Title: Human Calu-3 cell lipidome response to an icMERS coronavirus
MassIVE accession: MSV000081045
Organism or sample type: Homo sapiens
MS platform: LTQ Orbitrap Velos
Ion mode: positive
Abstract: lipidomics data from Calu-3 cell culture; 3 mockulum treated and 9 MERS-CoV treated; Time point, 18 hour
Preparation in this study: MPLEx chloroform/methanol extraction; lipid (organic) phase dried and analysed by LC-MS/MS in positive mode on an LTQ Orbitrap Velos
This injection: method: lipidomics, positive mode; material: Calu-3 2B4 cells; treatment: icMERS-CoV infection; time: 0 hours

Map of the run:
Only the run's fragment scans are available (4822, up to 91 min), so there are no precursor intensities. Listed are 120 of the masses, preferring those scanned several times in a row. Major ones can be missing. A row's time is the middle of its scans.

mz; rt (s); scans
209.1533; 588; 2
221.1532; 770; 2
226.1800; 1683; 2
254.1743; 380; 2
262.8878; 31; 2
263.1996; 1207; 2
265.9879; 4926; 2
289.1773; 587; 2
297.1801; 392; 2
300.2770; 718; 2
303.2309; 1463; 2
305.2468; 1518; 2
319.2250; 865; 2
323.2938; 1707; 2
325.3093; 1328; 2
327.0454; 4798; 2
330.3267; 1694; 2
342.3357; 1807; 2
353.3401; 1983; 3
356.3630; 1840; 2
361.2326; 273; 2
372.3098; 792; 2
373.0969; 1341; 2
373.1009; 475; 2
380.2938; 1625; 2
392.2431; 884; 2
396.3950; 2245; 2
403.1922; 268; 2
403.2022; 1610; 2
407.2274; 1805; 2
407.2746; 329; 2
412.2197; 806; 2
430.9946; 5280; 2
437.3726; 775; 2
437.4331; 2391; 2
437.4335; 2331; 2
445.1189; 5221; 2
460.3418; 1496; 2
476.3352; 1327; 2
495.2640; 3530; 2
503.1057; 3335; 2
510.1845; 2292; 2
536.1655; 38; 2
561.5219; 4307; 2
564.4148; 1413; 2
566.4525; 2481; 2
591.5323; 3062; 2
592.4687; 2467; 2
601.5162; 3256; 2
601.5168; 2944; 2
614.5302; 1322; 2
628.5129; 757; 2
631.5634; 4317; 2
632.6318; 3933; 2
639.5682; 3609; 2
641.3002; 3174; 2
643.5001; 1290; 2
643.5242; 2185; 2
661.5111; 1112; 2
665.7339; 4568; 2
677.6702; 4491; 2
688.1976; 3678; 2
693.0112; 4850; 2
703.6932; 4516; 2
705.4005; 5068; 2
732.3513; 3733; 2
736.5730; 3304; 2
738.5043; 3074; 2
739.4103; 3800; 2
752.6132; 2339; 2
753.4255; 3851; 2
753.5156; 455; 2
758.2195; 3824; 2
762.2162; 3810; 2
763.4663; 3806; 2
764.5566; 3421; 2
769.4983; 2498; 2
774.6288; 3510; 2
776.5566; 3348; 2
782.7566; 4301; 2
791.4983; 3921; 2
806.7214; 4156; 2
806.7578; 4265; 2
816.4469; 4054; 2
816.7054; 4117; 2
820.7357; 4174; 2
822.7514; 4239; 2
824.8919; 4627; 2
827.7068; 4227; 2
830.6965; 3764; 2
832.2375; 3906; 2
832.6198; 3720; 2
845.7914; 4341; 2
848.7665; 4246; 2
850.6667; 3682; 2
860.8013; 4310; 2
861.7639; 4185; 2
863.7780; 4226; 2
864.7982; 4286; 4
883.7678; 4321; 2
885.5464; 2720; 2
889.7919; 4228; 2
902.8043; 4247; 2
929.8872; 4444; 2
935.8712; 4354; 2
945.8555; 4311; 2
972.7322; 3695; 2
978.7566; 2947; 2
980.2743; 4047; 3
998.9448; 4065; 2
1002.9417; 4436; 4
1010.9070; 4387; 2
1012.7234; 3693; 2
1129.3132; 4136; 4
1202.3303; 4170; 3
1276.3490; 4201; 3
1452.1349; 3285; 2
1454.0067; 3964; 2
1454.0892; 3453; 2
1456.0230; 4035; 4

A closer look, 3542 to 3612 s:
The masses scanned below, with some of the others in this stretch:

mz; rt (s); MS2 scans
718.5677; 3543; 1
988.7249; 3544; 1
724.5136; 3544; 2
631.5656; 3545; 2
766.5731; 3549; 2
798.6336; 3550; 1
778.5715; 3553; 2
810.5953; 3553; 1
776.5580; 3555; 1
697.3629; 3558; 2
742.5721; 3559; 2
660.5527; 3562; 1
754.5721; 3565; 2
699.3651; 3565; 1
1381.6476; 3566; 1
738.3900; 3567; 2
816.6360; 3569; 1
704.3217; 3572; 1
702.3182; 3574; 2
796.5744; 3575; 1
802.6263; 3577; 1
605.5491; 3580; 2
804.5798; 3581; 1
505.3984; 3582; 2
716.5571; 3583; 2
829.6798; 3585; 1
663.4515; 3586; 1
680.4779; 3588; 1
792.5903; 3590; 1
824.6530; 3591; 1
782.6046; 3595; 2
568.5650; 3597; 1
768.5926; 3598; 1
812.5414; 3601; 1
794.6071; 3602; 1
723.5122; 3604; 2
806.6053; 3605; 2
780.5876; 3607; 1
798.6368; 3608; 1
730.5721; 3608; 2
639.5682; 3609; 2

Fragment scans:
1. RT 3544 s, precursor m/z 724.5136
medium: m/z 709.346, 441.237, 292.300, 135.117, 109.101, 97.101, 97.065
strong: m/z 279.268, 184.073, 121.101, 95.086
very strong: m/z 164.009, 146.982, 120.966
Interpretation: Fragments with one fitting formula: 135.117 C10H15+, 121.101 C9H13+, 109.101 C8H13+, 97.101 C7H13+, 97.065 C6H9O+, 95.086 C7H11+.

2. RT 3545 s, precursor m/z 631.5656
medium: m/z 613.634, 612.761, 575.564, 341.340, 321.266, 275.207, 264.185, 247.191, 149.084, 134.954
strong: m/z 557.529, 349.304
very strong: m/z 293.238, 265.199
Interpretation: The ion is C41H75O4+. A better scan would help confirm this. Some main peaks are unassigned, so the spectrum may be mixed.

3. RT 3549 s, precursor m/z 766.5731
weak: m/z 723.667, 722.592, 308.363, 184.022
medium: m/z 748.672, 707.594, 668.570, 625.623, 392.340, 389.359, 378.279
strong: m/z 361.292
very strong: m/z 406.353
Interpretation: Ion formula probably C44H81NO7P+.

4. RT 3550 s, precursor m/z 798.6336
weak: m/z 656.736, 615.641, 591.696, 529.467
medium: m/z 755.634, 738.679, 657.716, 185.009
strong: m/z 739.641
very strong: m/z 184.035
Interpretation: The ion is C46H89NO7P+. A better scan would help confirm this. Some main peaks are unassigned, so the spectrum may be mixed.

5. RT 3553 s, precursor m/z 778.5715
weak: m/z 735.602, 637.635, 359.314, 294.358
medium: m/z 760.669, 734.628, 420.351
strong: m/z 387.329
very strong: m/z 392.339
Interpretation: The ion is C45H81NO7P+. A better scan would help confirm this.

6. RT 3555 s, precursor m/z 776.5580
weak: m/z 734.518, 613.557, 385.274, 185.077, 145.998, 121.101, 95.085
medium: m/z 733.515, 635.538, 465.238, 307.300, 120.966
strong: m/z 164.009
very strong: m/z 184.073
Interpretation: Ion formula probably C43H80NNaO7P+. Confidence 0.54.
Fragment ions: 164.009 = C2H8NNaO4P+; 307.300 = C21H39O+; 465.238 = C23H39NaO6P+; 613.557 = C41H73O3+; 733.515 = C41H75NaO7P+

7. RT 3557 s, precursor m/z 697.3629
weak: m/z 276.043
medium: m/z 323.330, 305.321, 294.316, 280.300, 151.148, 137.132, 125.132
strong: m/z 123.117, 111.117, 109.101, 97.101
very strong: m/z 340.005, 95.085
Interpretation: Fragments with one fitting formula: 151.148 C11H19+, 137.132 C10H17+, 125.132 C9H17+, 123.117 C9H15+, 111.117 C8H15+, 109.101 C8H13+, 97.101 C7H13+, 95.085 C7H11+.

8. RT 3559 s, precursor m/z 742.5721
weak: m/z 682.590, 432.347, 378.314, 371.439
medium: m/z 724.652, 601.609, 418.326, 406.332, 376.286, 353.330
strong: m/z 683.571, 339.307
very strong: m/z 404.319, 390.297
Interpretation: Ion formula probably C42H81NO7P+.
Fragment ions: 376.286 = C23H38NO3+; 406.332 = C25H44NO3+; 683.571 = C41H80O5P+

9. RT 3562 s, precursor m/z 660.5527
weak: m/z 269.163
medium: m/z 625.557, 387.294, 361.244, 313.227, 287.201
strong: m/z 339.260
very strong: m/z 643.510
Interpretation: Ion formula probably C41H74NO5+. A better scan would help confirm this. Some main peaks are unassigned, so the spectrum may be mixed.

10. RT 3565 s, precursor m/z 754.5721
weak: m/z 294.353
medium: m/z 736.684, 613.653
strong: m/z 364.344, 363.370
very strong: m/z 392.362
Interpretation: The ion is C43H81NO7P+. A better scan would help confirm this.

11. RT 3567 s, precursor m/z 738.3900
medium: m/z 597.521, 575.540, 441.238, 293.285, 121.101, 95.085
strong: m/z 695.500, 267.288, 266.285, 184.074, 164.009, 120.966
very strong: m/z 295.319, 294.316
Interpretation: Fragments with one fitting formula: 121.101 C9H13+, 95.085 C7H11+.

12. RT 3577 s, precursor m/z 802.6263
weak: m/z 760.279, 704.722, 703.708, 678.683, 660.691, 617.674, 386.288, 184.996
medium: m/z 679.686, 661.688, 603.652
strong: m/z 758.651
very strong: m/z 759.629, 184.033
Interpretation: Ion formula probably C45H89NO8P+. A better scan would help confirm this.

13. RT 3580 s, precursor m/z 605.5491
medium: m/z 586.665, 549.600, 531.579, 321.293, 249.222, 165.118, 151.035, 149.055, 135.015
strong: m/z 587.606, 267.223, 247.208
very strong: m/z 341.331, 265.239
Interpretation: Ion formula probably C39H73O4+. A better scan would help confirm this. Some main peaks are unassigned, so the spectrum may be mixed.

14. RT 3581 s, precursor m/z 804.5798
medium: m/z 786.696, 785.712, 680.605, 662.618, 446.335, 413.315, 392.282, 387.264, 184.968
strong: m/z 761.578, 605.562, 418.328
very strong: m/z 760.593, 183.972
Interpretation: Mass differences fit HNCO to 761.578, CO2 to 760.593.

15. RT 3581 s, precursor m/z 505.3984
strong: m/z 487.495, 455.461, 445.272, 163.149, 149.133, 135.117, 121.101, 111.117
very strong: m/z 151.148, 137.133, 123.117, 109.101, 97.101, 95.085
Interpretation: Ion formula probably C30H53N2O4+. A better scan would help confirm this. Confidence 0.68.
Fragment ions: 95.085 = C7H11+; 97.101 = C7H13+; 109.101 = C8H13+; 111.117 = C8H15+; 121.101 = C9H13+; 123.117 = C9H15+; 135.117 = C10H15+; 137.133 = C10H17+; 149.133 = C11H17+; 151.148 = C11H19+; 163.149 = C12H19+

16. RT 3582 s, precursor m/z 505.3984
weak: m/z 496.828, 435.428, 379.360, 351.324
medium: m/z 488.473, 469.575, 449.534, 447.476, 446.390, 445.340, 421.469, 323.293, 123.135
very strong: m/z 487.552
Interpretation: Ion formula probably C30H53N2O4+. A better scan would help confirm this.

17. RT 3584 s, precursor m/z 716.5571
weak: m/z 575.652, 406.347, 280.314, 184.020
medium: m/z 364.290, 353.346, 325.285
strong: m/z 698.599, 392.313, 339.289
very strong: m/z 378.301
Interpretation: Ion formula probably C40H79NO7P+. Confidence 0.51.
Fragment ions: 339.289 = C21H39O3+; 378.301 = C23H40NO3+

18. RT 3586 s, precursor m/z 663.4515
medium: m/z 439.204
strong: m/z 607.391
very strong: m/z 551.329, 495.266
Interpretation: Likely Tris(2,4-di-tert-butylphenyl)phosphate, CC(C)(C)c1ccc(OP(=O)(Oc2ccc(C(C)(C)C)cc2C(C)(C)C)Oc2ccc(C(C)(C)C)cc2C(C)(C)C)c(C(C)(C)C)c1 or a close isomer (C42H63O4P, [M+H]+). Confidence 0.75. Class: Organic phosphoric acids and derivatives.
Fragment ions: 439.204 = C26H32O4P+; 495.266 = C30H40O4P+; 551.329 = C34H48O4P+; 607.391 = C38H56O4P+
Possible structures for C42H63O4P [M+H]+ (probability): Tris(2,4-di-tert-butylphenyl)phosphate, CC(C)(C)c1ccc(OP(=O)(Oc2ccc(C(C)(C)C)cc2C(C)(C)C)Oc2ccc(C(C)(C)C)cc2C(C)(C)C)c(C(C)(C)C)c1, p=0.40; tris(3,5-ditert-butylphenyl) phosphate, CC(C)(C)c1cc(OP(=O)(Oc2cc(C(C)(C)C)cc(C(C)(C)C)c2)Oc2cc(C(C)(C)C)cc(C(C)(C)C)c2)cc(C(C)(C)C)c1, p=0.04; not listed, p=0.56

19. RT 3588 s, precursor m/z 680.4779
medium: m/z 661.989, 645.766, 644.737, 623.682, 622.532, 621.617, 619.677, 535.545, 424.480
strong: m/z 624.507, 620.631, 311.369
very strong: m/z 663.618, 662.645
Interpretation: Ion formula probably C42H67NO4P+. Another ion of the same compound would help confirm this.

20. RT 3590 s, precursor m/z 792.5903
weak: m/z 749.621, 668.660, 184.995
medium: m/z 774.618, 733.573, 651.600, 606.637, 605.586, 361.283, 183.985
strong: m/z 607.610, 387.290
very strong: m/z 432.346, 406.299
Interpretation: Ion formula probably C46H83NO7P+. A better scan would help confirm this. Confidence 0.78.
Fragment ions: 387.290 = C25H39O3+; 432.346 = C27H46NO3+; 605.586 = C40H77O3+

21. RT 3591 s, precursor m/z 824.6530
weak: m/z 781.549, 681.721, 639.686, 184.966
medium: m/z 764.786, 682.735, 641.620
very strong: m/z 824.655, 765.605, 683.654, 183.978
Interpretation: Ion formula probably C48H91NO7P+. A better scan would help confirm this. Confidence 0.52.
Fragment ions: 641.620 = C44H81O2+; 765.605 = C45H84NO6P+•; 824.655 = C48H91NO7P+ precursor

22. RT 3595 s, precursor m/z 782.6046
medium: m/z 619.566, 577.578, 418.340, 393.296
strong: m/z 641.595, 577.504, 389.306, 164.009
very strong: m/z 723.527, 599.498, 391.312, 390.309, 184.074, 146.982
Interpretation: Ion formula probably C45H85NO7P+. A better scan would help confirm this.

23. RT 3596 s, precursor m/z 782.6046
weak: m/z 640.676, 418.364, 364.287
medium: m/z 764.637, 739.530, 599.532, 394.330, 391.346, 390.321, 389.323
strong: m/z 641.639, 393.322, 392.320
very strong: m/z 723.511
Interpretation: Ion formula probably C45H85NO7P+. A better scan would help confirm this.

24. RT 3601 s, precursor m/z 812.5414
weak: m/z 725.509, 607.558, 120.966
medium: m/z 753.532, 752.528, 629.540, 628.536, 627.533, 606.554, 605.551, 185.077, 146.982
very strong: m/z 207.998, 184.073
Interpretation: Probably PS 38:4, C44H78NO10P, as [M+H]+. Confidence 0.90.
Fragment ions: 184.073 = C5H15NO4P+; 605.551 = C39H73O4+; 627.533 = C41H71O4+

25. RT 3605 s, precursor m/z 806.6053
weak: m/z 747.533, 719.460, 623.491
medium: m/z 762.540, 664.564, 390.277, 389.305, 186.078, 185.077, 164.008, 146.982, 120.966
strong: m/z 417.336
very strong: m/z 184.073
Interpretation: Ion formula probably C47H85NO7P+. Confidence 0.82. Class: Glycerophospholipids. A better scan would help confirm this.
Fragment ions: 184.073 = C5H15NO4P+; 389.305 = C25H41O3+; 390.277 = C20H41NO4P+; 417.336 = C27H45O3+; 762.540 = C44H77NO7P+

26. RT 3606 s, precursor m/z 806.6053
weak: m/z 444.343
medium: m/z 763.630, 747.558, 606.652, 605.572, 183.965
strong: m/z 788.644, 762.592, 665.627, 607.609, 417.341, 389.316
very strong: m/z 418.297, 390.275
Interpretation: Ion formula probably C47H85NO7P+. Confidence 0.58. Class: Glycerophospholipids.
Fragment ions: 183.965 = C2H3NO7P+; 389.316 = C22H46O3P+; 390.275 = C20H41NO4P+; 418.297 = C25H40NO4+; 747.558 = C44H78NO6P+•; 762.592 = C46H83O6P+•

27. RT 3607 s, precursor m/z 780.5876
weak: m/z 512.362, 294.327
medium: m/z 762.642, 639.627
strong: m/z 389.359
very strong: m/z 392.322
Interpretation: Ion formula probably C45H83NO7P+. Confidence 0.86.

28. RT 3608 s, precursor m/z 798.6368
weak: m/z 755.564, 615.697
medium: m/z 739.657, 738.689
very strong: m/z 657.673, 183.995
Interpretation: Ion formula probably C46H89NO7P+. A better scan would help confirm this.

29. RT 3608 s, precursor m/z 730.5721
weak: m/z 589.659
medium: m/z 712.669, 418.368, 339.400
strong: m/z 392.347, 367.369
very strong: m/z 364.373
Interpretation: The ion is C41H81NO7P+. A better scan would help confirm this.

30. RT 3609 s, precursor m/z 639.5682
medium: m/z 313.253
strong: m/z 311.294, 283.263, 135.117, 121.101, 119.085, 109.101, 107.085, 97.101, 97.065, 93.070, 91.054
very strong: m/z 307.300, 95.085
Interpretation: Ion formula probably C43H75O3+.
Fragment ions: 91.054 = C7H7+; 93.070 = C7H9+; 95.085 = C7H11+; 97.065 = C6H9O+; 97.101 = C7H13+; 107.085 = C8H11+; 109.101 = C8H13+; 119.085 = C9H11+; 121.101 = C9H13+; 135.117 = C10H15+; 283.263 = C18H35O2+; 307.300 = C21H39O+; 311.294 = C20H39O2+; 313.253 = C22H33O+

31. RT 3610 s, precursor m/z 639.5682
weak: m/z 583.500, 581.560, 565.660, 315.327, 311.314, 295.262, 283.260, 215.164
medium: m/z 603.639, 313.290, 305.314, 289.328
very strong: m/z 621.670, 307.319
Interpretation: Ion formula probably C43H75O3+. A better scan would help confirm this. Some main peaks are unassigned, so the spectrum may be mixed.

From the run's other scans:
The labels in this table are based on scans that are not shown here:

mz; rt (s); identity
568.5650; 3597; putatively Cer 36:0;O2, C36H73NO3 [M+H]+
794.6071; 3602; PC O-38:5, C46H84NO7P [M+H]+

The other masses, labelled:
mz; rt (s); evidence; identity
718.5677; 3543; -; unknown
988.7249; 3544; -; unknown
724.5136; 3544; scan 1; unknown
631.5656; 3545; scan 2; probably C41H75O4+ (the spectrum may be mixed)
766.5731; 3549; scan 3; tentatively C44H81NO7P+
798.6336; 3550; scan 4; probably C46H89NO7P+ (the spectrum may be mixed)
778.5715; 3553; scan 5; probably C45H81NO7P+
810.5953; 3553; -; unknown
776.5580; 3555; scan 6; tentatively C43H80NNaO7P+
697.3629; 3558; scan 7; unknown
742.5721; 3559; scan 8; tentatively C42H81NO7P+
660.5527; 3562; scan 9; tentatively C41H74NO5+ (the spectrum may be mixed)
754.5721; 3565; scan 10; probably C43H81NO7P+
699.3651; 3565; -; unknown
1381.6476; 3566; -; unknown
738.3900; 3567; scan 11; unknown
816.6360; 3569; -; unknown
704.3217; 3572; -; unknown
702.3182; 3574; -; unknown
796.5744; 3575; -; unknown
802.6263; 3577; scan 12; tentatively C45H89NO8P+
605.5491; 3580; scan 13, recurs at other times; tentatively C39H73O4+ (the spectrum may be mixed) (perhaps background, or a peak's tail)
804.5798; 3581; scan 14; unknown
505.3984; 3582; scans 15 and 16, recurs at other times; tentatively C30H53N2O4+ (perhaps background, or a peak's tail)
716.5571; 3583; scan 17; tentatively C40H79NO7P+
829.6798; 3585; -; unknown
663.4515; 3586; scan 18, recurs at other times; likely Tris(2,4-di-tert-butylphenyl)phosphate or an isomer, C42H63O4P [M+H]+, usually a lab contaminant (perhaps background, or a peak's tail)
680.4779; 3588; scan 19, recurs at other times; tentatively C42H67NO4P+ (perhaps background, or a peak's tail)
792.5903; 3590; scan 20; tentatively C46H83NO7P+
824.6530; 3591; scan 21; tentatively C48H91NO7P+
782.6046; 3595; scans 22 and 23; tentatively C45H85NO7P+
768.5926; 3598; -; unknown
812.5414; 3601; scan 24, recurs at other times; likely PS 38:4, C44H78NO10P [M+H]+ (perhaps background, or a peak's tail)
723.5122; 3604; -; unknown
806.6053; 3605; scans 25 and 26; tentatively C47H85NO7P+
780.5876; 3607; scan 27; tentatively C45H83NO7P+
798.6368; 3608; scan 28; tentatively C46H89NO7P+
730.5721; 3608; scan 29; probably C41H81NO7P+
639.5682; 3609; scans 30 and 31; tentatively C43H75O3+